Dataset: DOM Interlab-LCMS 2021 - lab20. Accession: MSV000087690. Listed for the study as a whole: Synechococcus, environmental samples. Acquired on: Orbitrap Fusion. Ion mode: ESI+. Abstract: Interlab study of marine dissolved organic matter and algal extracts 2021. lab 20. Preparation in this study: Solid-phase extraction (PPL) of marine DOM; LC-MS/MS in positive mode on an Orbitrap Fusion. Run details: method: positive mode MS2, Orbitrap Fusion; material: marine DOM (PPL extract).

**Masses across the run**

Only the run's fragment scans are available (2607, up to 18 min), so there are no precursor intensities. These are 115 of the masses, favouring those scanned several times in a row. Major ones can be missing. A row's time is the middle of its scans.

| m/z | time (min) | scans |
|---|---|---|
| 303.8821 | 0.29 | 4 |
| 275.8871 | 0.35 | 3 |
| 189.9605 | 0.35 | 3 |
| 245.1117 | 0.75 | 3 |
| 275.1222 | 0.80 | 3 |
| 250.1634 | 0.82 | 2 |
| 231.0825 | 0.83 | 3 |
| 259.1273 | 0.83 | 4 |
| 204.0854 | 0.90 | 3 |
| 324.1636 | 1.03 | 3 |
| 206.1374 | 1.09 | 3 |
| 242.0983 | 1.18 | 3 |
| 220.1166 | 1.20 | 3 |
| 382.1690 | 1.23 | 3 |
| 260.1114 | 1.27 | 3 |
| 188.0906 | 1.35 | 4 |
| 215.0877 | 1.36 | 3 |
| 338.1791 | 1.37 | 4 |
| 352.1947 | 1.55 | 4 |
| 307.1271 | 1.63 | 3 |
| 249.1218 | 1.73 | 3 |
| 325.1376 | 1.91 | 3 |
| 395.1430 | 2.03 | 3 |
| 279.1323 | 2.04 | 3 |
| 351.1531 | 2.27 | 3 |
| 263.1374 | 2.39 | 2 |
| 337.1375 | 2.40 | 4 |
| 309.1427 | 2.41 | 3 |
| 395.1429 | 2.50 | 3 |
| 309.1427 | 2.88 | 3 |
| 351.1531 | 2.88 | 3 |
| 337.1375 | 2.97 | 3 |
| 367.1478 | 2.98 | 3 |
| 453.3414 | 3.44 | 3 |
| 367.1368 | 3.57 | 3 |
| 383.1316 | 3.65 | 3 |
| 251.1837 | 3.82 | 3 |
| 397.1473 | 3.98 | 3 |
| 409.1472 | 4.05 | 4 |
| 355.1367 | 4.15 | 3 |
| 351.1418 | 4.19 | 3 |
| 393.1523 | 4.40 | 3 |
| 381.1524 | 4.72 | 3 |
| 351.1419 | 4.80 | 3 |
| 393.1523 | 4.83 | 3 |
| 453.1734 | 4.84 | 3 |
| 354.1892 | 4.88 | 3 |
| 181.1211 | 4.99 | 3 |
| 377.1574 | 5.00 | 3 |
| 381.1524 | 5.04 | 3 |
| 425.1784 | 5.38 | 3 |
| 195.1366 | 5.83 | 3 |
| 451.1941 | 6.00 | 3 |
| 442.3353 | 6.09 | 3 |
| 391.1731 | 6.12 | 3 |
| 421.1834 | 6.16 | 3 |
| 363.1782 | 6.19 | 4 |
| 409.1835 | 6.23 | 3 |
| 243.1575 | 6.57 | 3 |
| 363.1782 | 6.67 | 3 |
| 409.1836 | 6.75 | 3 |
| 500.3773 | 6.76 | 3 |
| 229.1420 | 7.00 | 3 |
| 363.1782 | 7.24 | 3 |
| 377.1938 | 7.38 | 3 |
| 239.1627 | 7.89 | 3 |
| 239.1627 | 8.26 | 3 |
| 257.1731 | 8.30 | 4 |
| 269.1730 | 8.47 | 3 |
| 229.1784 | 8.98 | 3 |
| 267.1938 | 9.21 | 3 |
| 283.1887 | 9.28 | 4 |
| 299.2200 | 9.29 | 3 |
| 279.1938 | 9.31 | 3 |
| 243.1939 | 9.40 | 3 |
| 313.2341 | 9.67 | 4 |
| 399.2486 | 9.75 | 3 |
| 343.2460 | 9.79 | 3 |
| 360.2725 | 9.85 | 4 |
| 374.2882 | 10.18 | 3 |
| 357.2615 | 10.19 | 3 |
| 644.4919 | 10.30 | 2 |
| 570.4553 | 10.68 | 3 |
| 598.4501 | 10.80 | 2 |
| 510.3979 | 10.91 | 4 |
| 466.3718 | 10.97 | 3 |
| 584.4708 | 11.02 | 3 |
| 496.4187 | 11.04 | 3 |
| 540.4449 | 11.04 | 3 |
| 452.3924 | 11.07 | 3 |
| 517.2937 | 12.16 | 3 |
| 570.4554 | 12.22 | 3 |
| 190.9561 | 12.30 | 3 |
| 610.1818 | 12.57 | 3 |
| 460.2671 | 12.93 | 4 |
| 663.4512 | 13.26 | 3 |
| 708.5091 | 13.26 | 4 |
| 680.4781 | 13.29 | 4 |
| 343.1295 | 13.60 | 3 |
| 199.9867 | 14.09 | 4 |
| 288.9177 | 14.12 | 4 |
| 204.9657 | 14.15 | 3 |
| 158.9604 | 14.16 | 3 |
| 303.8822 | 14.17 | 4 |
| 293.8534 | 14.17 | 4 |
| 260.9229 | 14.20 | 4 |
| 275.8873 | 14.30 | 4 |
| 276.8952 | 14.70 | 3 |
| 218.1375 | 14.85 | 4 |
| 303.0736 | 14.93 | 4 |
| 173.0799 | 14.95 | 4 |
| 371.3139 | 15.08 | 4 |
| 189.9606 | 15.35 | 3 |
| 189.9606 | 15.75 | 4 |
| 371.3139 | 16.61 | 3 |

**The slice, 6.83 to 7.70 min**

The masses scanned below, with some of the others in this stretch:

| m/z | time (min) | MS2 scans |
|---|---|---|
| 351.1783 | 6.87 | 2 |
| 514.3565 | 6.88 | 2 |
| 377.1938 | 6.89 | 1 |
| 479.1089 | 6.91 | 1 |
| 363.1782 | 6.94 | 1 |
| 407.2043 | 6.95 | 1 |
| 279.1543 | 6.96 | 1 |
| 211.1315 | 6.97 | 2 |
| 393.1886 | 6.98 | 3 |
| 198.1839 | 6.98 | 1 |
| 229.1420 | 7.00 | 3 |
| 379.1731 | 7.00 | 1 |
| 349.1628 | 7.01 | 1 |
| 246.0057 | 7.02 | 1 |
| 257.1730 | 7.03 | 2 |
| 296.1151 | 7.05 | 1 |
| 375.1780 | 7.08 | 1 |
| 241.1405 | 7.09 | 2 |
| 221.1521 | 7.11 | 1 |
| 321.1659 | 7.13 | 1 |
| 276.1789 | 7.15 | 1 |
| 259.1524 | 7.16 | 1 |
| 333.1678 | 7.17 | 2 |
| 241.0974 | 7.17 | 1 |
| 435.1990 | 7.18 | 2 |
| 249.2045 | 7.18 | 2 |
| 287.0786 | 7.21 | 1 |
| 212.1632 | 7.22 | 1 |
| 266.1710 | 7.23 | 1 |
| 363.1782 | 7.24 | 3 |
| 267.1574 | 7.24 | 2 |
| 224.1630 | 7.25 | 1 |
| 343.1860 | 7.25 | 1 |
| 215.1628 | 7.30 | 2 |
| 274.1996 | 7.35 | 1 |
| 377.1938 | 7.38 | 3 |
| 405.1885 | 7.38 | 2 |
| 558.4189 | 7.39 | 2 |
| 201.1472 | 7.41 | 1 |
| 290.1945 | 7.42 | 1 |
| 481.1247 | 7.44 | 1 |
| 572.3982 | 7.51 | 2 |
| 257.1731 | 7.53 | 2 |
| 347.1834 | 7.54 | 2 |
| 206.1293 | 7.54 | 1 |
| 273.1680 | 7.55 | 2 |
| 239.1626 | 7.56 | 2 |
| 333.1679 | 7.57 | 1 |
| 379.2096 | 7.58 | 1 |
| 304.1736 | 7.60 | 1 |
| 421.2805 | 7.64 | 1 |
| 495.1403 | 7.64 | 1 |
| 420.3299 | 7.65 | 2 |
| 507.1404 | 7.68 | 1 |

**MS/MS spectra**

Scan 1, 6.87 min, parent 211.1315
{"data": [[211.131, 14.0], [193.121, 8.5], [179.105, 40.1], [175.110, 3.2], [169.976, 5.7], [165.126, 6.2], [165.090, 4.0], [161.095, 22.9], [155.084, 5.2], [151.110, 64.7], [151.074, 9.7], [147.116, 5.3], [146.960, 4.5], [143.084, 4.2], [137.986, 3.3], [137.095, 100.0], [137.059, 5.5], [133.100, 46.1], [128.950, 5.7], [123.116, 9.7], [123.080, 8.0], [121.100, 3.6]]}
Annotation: Ion C12H19O3+, likely [M+H]+ of C12H18O3; structure open.
Annotated peaks: 211.131 C12H19O3+ precursor; 193.121 C12H17O2+; 179.105 C11H15O2+; 165.126 C11H17O+; 161.095 C11H13O+; 151.110 C10H15O+; 151.074 C9H11O2+; 147.116 C11H15+; 143.084 C11H11+; 137.095 C9H13O+; 137.059 C8H9O2+; 133.100 C10H13+; 123.116 C9H15+; 123.080 C8H11O+

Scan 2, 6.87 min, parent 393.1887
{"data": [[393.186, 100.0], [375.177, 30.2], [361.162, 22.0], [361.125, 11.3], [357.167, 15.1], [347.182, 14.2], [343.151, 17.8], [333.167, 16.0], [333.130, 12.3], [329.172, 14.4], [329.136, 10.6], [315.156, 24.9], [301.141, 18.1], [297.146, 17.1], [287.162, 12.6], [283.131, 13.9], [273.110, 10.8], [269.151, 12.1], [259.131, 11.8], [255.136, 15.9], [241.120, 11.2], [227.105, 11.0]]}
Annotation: Ion C21H29O7+, likely [M+H]+ of C21H28O7; structure open.
Annotated peaks: 393.186 C21H29O7+ precursor; 375.177 C21H27O6+; 361.162 C20H25O6+; 357.167 C21H25O5+; 347.182 C20H27O5+; 343.151 C20H23O5+; 333.167 C19H25O5+; 333.130 C18H21O6+; 329.172 C20H25O4+; 329.136 C19H21O5+; 315.156 C19H23O4+; 301.141 C18H21O4+; 297.146 C19H21O3+; 287.162 C18H23O3+; 283.131 C18H19O3+; 273.110 C16H17O4+; 269.151 C18H21O2+; 259.131 C16H19O3+; 255.136 C17H19O2+; 241.120 C16H17O2+; 227.105 C15H15O2+

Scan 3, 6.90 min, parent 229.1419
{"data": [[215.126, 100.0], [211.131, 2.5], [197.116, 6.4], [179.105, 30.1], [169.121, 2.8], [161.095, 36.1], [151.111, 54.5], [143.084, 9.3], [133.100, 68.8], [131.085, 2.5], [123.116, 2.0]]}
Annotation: Ion C12H21O4+, likely [M+H]+ of C12H20O4; structure open.
Annotated peaks: 215.126 C11H19O4+; 197.116 C11H17O3+; 179.105 C11H15O2+; 161.095 C11H13O+; 151.111 C10H15O+; 143.084 C11H11+; 133.100 C10H13+

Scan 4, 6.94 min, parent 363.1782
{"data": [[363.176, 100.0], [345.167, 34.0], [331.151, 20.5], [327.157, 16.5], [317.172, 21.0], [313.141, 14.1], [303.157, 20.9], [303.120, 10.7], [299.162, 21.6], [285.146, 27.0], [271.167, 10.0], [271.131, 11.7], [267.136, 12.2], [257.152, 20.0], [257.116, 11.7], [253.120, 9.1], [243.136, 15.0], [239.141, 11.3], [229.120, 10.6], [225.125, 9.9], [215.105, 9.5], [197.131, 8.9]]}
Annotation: The ion is C20H27O6+.
Annotated peaks: 363.176 C20H27O6+ precursor; 345.167 C20H25O5+; 331.151 C19H23O5+; 327.157 C20H23O4+; 317.172 C19H25O4+; 313.141 C19H21O4+; 303.157 C18H23O4+; 303.120 C17H19O5+; 299.162 C19H23O3+; 285.146 C18H21O3+; 271.167 C18H23O2+; 271.131 C17H19O3+; 267.136 C18H19O2+; 257.152 C17H21O2+; 257.116 C16H17O3+; 253.120 C17H17O2+; 243.136 C16H19O2+; 239.141 C17H19O+; 229.120 C15H17O2+; 225.125 C16H17O+; 215.105 C14H15O2+; 197.131 C15H17+

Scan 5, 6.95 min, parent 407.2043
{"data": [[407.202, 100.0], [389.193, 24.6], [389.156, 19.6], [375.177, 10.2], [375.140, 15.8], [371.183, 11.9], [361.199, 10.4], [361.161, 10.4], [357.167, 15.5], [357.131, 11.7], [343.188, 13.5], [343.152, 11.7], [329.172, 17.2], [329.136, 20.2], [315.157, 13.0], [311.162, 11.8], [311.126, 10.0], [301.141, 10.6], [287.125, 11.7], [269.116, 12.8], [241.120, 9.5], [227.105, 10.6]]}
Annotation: Ion C22H31O7+, likely [M+H]+ of C22H30O7; structure open.
Annotated peaks: 407.202 C22H31O7+ precursor; 389.193 C22H29O6+; 375.177 C21H27O6+; 371.183 C22H27O5+; 361.199 C21H29O5+; 357.167 C21H25O5+; 343.188 C21H27O4+; 343.152 C20H23O5+; 329.172 C20H25O4+; 329.136 C19H21O5+; 315.157 C19H23O4+; 311.162 C20H23O3+; 311.126 C19H19O4+; 301.141 C18H21O4+; 287.125 C17H19O4+; 241.120 C16H17O2+; 227.105 C15H15O2+

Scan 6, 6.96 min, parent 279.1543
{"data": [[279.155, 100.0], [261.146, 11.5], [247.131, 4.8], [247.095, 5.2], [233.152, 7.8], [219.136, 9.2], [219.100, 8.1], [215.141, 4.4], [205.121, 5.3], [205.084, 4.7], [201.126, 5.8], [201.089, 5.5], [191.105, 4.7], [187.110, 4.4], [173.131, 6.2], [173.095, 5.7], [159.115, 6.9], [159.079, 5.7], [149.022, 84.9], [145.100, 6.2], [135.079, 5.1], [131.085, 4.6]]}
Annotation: No confident match or formula.

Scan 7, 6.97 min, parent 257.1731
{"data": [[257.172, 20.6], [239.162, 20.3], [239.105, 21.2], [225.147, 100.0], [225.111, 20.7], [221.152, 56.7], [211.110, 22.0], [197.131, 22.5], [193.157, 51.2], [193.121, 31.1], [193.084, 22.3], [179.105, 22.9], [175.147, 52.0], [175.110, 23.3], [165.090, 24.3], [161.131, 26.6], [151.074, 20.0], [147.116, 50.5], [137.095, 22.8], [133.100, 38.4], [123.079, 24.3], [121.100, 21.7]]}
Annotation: Ion C14H25O4+, likely [M+H]+ of C14H24O4; structure open.
Annotated peaks: 257.172 C14H25O4+ precursor; 239.162 C14H23O3+; 225.147 C13H21O3+; 221.152 C14H21O2+; 193.157 C13H21O+; 193.121 C12H17O2+; 179.105 C11H15O2+; 175.147 C13H19+; 175.110 C12H15O+; 161.131 C12H17+; 147.116 C11H15+; 137.095 C9H13O+; 133.100 C10H13+; 123.079 C8H11O+; 121.100 C9H13+

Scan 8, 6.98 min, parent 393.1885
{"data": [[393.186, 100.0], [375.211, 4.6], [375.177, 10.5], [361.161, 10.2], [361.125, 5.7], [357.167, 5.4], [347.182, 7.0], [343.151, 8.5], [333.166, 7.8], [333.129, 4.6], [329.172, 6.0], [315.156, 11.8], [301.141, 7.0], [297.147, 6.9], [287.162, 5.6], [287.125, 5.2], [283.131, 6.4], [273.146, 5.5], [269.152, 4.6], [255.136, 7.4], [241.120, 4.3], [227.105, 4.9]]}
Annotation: Ion C21H29O7+, likely [M+H]+ of C21H28O7; structure open.
Annotated peaks: 393.186 C21H29O7+ precursor; 375.177 C21H27O6+; 361.161 C20H25O6+; 357.167 C21H25O5+; 347.182 C20H27O5+; 343.151 C20H23O5+; 333.166 C19H25O5+; 329.172 C20H25O4+; 315.156 C19H23O4+; 301.141 C18H21O4+; 297.147 C19H21O3+; 287.162 C18H23O3+; 287.125 C17H19O4+; 283.131 C18H19O3+; 273.146 C17H21O3+; 269.152 C18H21O2+; 255.136 C17H19O2+; 241.120 C16H17O2+; 227.105 C15H15O2+

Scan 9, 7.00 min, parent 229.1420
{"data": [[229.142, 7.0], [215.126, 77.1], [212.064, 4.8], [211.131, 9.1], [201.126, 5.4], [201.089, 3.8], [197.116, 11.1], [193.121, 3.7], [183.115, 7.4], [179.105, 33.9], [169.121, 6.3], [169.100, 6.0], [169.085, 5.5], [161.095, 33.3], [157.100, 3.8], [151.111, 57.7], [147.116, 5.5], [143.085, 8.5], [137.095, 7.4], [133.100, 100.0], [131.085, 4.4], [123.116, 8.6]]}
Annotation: Ion C12H21O4+, likely [M+H]+ of C12H20O4; structure open.
Annotated peaks: 229.142 C12H21O4+ precursor; 215.126 C11H19O4+; 211.131 C12H19O3+; 197.116 C11H17O3+; 179.105 C11H15O2+; 169.121 C10H17O2+; 169.085 C9H13O3+; 161.095 C11H13O+; 151.111 C10H15O+; 147.116 C11H15+; 143.085 C11H11+; 137.095 C9H13O+; 133.100 C10H13+; 131.085 C10H11+; 123.116 C9H15+

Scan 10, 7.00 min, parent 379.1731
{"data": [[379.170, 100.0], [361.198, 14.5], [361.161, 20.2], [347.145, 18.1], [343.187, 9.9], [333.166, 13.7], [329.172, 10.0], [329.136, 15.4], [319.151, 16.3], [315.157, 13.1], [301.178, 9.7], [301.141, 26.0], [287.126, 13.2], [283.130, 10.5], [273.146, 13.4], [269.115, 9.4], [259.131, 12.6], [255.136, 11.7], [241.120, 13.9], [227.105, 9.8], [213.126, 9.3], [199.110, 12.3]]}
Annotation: Ion C20H27O7+, likely [M+H]+ of C20H26O7; structure open.
Annotated peaks: 379.170 C20H27O7+ precursor; 361.161 C20H25O6+; 347.145 C19H23O6+; 333.166 C19H25O5+; 329.136 C19H21O5+; 319.151 C18H23O5+; 315.157 C19H23O4+; 301.178 C19H25O3+; 301.141 C18H21O4+; 287.126 C17H19O4+; 283.130 C18H19O3+; 273.146 C17H21O3+; 269.115 C17H17O3+; 259.131 C16H19O3+; 255.136 C17H19O2+; 241.120 C16H17O2+; 227.105 C15H15O2+; 213.126 C15H17O+; 199.110 C14H15O+

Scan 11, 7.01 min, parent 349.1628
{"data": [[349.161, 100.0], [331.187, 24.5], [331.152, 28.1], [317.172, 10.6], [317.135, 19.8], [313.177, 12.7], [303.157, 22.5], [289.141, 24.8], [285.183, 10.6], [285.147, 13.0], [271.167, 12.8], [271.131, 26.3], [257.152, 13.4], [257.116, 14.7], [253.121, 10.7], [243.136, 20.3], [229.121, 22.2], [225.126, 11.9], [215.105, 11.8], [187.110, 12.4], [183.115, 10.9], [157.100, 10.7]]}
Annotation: The ion is C19H25O6+.
Annotated peaks: 349.161 C19H25O6+ precursor; 331.152 C19H23O5+; 317.135 C18H21O5+; 303.157 C18H23O4+; 289.141 C17H21O4+; 285.147 C18H21O3+; 271.167 C18H23O2+; 271.131 C17H19O3+; 257.152 C17H21O2+; 257.116 C16H17O3+; 253.121 C17H17O2+; 243.136 C16H19O2+; 229.121 C15H17O2+; 225.126 C16H17O+; 215.105 C14H15O2+; 187.110 C13H15O+; 183.115 C14H15+; 157.100 C12H13+

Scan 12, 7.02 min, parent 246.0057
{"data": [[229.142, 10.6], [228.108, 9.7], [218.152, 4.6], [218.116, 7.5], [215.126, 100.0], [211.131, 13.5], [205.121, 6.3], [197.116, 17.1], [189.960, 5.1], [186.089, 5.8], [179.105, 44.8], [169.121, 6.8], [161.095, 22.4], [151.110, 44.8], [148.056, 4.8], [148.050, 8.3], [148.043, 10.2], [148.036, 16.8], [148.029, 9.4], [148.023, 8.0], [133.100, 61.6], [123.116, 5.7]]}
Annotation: Not annotated.

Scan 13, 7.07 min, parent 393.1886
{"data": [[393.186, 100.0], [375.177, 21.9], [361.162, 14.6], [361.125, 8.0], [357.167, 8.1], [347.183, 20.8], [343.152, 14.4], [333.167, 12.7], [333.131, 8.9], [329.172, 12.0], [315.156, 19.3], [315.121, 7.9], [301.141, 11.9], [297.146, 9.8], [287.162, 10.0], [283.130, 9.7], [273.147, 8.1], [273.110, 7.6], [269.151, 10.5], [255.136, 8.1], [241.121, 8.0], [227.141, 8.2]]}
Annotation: Ion C21H29O7+, likely [M+H]+ of C21H28O7; structure open.
Annotated peaks: 393.186 C21H29O7+ precursor; 375.177 C21H27O6+; 361.162 C20H25O6+; 357.167 C21H25O5+; 347.183 C20H27O5+; 343.152 C20H23O5+; 333.167 C19H25O5+; 333.131 C18H21O6+; 329.172 C20H25O4+; 315.156 C19H23O4+; 315.121 C18H19O5+; 301.141 C18H21O4+; 297.146 C19H21O3+; 287.162 C18H23O3+; 283.130 C18H19O3+; 273.147 C17H21O3+; 273.110 C16H17O4+; 269.151 C18H21O2+; 255.136 C17H19O2+; 241.121 C16H17O2+; 227.141 C16H19O+

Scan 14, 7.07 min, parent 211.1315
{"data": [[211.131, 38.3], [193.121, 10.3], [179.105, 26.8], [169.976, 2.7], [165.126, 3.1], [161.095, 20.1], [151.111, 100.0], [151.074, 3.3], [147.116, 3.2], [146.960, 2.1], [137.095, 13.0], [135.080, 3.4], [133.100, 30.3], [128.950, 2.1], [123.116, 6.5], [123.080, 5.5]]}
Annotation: The ion is C12H19O3+.
Annotated peaks: 211.131 C12H19O3+ precursor; 193.121 C12H17O2+; 179.105 C11H15O2+; 161.095 C11H13O+; 151.111 C10H15O+; 137.095 C9H13O+; 133.100 C10H13+; 123.116 C9H15+; 123.080 C8H11O+

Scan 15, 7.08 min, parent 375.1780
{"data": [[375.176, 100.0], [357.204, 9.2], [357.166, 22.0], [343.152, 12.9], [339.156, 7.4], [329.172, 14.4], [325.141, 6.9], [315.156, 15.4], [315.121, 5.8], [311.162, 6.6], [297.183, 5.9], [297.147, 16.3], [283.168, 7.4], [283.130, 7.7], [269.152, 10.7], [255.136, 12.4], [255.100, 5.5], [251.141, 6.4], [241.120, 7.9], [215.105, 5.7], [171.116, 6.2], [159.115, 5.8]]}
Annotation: The ion is C21H27O6+.
Annotated peaks: 375.176 C21H27O6+ precursor; 357.166 C21H25O5+; 343.152 C20H23O5+; 339.156 C21H23O4+; 329.172 C20H25O4+; 325.141 C20H21O4+; 315.156 C19H23O4+; 315.121 C18H19O5+; 311.162 C20H23O3+; 297.183 C20H25O2+; 297.147 C19H21O3+; 283.168 C19H23O2+; 283.130 C18H19O3+; 269.152 C18H21O2+; 255.136 C17H19O2+; 255.100 C16H15O3+; 251.141 C18H19O+; 241.120 C16H17O2+; 215.105 C14H15O2+; 171.116 C13H15+; 159.115 C12H15+

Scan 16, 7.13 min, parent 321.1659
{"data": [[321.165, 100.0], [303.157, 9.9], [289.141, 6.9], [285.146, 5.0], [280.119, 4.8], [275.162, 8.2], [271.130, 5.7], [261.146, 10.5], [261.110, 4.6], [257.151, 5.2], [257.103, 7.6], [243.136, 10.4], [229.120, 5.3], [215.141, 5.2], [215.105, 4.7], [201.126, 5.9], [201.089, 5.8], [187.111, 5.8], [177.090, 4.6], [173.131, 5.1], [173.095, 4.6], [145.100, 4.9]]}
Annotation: Ion C16H26NaO5+, likely [M+Na]+ of C16H26O5; structure open. This ion alone may not settle the call.
Annotated peaks: 321.165 C16H26NaO5+ precursor; 261.146 C16H21O3+; 243.136 C16H19O2+; 229.120 C15H17O2+; 215.141 C15H19O+; 215.105 C14H15O2+; 201.126 C14H17O+; 201.089 C13H13O2+; 187.111 C13H15O+; 177.090 C11H13O2+; 173.131 C13H17+; 173.095 C12H13O+; 145.100 C11H13+

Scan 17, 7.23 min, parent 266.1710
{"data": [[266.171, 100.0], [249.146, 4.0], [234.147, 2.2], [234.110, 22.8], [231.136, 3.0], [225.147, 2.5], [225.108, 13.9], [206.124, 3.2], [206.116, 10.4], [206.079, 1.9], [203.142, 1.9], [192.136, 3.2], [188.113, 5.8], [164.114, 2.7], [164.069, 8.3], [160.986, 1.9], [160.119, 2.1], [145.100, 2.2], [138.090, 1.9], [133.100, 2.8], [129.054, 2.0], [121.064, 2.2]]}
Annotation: The ion is C13H25NNaO3+. This ion alone may not settle the call.

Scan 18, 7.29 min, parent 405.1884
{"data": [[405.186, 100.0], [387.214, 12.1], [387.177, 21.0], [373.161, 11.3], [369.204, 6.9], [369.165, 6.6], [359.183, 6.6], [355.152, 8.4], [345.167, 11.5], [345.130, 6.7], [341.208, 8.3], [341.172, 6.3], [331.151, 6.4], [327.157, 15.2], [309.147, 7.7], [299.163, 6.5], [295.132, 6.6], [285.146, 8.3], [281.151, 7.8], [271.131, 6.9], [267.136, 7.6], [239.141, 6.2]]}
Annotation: Ion C22H29O7+, likely [M+H]+ of C22H28O7; structure open.
Annotated peaks: 405.186 C22H29O7+ precursor; 387.177 C22H27O6+; 373.161 C21H25O6+; 359.183 C21H27O5+; 355.152 C21H23O5+; 345.167 C20H25O5+; 345.130 C19H21O6+; 341.172 C21H25O4+; 331.151 C19H23O5+; 327.157 C20H23O4+; 309.147 C20H21O3+; 299.163 C19H23O3+; 285.146 C18H21O3+; 281.151 C19H21O2+; 271.131 C17H19O3+; 267.136 C18H19O2+; 239.141 C17H19O+

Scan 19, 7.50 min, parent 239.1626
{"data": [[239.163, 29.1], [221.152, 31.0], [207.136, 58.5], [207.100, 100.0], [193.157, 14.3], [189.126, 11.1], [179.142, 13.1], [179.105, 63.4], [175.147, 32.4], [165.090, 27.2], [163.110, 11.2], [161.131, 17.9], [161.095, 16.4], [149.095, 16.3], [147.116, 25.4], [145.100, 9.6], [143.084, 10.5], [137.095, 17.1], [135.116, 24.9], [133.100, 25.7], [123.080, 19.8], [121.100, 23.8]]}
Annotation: The ion is C14H23O3+.
Annotated peaks: 239.163 C14H23O3+ precursor; 221.152 C14H21O2+; 207.136 C13H19O2+; 193.157 C13H21O+; 189.126 C13H17O+; 179.142 C12H19O+; 179.105 C11H15O2+; 175.147 C13H19+; 165.090 C10H13O2+; 163.110 C11H15O+; 161.131 C12H17+; 161.095 C11H13O+; 149.095 C10H13O+; 147.116 C11H15+; 145.100 C11H13+; 143.084 C11H11+; 137.095 C9H13O+; 135.116 C10H15+; 133.100 C10H13+; 123.080 C8H11O+; 121.100 C9H13+

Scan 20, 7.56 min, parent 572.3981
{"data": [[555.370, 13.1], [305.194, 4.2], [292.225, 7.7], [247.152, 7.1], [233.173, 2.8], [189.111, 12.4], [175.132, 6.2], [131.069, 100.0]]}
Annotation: Ion C27H58NO11+, likely [M+NH4]+ of C27H54O11; structure open.
Annotated peaks: 555.370 C27H55O11+; 305.194 C15H29O6+; 292.225 C18H30NO2+; 247.152 C12H23O5+; 189.111 C9H17O4+; 175.132 C9H19O3+; 131.069 C6H11O3+
Ranked candidates for C27H54O11 [M+NH4]+: CC(O)COC(C)COC(C)COC(C)COC(C)COC(C)COC(C)COC(C)COC(C)C(=O)O (in silico) (0.11); CC(O)COC(C)COC(C)COC(C)COC(C)COC(C)COC(C)COC(C)COCCC(=O)O (0.05); CC(O)COC(C)COC(C)COC(C)C(=O)OC(C)COC(C)COC(C)COC(C)COC(C)CO (0.03); something else (0.81)

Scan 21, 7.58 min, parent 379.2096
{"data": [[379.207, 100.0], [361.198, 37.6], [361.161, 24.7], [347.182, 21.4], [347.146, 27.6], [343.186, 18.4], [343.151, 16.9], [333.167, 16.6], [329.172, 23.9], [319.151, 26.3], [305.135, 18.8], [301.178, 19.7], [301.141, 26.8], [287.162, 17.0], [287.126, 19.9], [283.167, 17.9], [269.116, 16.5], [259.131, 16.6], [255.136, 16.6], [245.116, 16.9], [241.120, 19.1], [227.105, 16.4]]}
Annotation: Best ion formula, uncertain: C21H31O6+.
Annotated peaks: 379.207 C21H31O6+ precursor; 361.198 C21H29O5+; 347.182 C20H27O5+; 333.167 C19H25O5+; 329.172 C20H25O4+; 319.151 C18H23O5+; 301.178 C19H25O3+; 301.141 C18H21O4+; 287.162 C18H23O3+; 283.167 C19H23O2+; 259.131 C16H19O3+; 245.116 C15H17O3+

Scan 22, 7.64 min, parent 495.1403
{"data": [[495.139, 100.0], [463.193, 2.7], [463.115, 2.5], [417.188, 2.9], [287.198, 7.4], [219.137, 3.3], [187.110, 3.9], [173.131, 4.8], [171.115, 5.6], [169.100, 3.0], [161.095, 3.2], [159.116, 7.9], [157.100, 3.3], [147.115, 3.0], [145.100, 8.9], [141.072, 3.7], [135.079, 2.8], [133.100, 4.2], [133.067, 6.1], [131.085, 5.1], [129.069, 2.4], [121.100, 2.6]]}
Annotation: Ranked ion formulas (unconfirmed): C22H27N2O9S+, score 0.39. Small ions: 173.131 C13H17+, 171.115 C13H15+, 169.100 C13H13+, 159.116 C12H15+, 157.100 C12H13+, 147.115 C11H15+, 145.100 C11H13+, 135.079 C9H11O+, 133.100 C10H13+, 131.085 C10H11+, 129.069 C10H9+, 121.100 C9H13+.

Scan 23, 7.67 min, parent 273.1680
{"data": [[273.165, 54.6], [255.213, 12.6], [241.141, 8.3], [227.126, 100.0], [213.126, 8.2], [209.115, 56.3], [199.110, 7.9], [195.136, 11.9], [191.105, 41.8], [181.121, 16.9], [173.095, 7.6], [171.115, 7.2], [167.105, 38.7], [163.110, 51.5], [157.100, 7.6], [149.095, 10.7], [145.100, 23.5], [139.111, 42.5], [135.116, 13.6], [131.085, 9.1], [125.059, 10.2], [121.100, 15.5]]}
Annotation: Ranked ion formulas (unconfirmed): C14H25O5+, score 0.84. Top candidate: [M+H]+ of C14H24O5. Under C14H25O5+: fragment formulas: 241.141 C13H21O4+, 227.126 C12H19O4+, 209.115 C12H17O3+, 195.136 C12H19O2+, 191.105 C12H15O2+, 181.121 C11H17O2+, 173.095 C12H13O+, 171.115 C13H15+, 167.105 C10H15O2+, 163.110 C11H15O+, 157.100 C12H13+, 149.095 C10H13O+, 145.100 C11H13+, 139.111 C9H15O+, 135.116 C10H15+, 131.085 C10H11+, 125.059 C7H9O2+, 121.100 C9H13+. Precursor loses C2H6O to 227.126.

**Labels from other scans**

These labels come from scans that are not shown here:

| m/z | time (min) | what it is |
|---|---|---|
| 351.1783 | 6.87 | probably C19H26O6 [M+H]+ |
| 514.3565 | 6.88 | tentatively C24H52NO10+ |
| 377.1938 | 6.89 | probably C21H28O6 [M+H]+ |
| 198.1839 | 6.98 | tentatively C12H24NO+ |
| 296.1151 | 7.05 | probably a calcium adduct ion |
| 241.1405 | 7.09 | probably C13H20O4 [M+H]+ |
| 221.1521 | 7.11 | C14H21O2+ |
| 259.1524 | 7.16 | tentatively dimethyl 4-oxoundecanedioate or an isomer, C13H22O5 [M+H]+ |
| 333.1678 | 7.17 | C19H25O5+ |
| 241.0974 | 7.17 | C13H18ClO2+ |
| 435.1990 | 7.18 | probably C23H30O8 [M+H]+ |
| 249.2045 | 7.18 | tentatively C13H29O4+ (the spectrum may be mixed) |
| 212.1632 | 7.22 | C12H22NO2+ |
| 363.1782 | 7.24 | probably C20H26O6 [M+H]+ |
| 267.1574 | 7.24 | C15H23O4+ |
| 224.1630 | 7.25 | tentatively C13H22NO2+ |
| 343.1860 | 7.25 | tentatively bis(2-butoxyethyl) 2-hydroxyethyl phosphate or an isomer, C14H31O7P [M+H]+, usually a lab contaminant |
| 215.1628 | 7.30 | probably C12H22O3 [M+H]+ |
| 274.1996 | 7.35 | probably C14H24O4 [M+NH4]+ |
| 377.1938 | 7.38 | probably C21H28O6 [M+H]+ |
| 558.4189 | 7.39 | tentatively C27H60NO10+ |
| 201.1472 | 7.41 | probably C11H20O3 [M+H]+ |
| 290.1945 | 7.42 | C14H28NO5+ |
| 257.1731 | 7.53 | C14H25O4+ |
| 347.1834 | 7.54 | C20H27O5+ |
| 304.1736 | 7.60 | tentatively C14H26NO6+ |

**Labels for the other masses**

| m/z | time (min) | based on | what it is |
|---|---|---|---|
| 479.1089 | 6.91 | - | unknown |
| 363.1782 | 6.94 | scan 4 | C20H27O6+ |
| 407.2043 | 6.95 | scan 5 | probably C22H30O7 [M+H]+ |
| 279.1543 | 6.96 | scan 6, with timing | probably [M+Na]+ of the molecule that gives 257.1730 (C14H24O4) |
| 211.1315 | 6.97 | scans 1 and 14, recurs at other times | probably C12H18O3 [M+H]+ (perhaps background, or a peak's tail) |
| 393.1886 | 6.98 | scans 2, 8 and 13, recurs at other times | probably C21H28O7 [M+H]+ (perhaps background, or a peak's tail) |
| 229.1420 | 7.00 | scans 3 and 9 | probably C12H20O4 [M+H]+ |
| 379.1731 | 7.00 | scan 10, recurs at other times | probably C20H26O7 [M+H]+ (perhaps background, or a peak's tail) |
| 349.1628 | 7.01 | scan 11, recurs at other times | C19H25O6+ (perhaps background, or a peak's tail) |
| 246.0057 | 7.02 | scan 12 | unknown |
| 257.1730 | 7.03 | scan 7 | probably C14H24O4 [M+H]+ |
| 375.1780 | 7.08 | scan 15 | C21H27O6+ |
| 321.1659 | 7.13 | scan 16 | probably C16H26O5 [M+Na]+ |
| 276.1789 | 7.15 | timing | probably [M+NH4]+ of the molecule that gives 259.1524 (tentatively dimethyl 4-oxoundecanedioate or an isomer) |
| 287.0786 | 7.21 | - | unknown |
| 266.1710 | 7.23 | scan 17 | probably C13H25NNaO3+ |
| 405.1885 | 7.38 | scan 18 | probably C22H28O7 [M+H]+ |
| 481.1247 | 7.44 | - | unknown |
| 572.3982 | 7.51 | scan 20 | probably C27H54O11 [M+NH4]+ |
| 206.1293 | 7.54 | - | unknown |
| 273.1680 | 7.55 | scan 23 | unknown |
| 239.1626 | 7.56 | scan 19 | C14H23O3+ |
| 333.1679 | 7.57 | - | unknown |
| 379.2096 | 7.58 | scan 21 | tentatively C21H31O6+ |
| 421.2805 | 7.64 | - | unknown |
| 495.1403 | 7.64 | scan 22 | unknown |
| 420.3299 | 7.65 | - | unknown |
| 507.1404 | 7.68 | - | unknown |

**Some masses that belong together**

- At 7.03 min, 2 masses probably come from one molecule, C14H24O4: 257.1730 [M+H]+ and 279.1543 [M+Na]+.
- At 7.16 min, 2 masses probably come from one molecule, tentatively dimethyl 4-oxoundecanedioate or an isomer (C13H22O5): 259.1524 [M+H]+ and 276.1789 [M+NH4]+.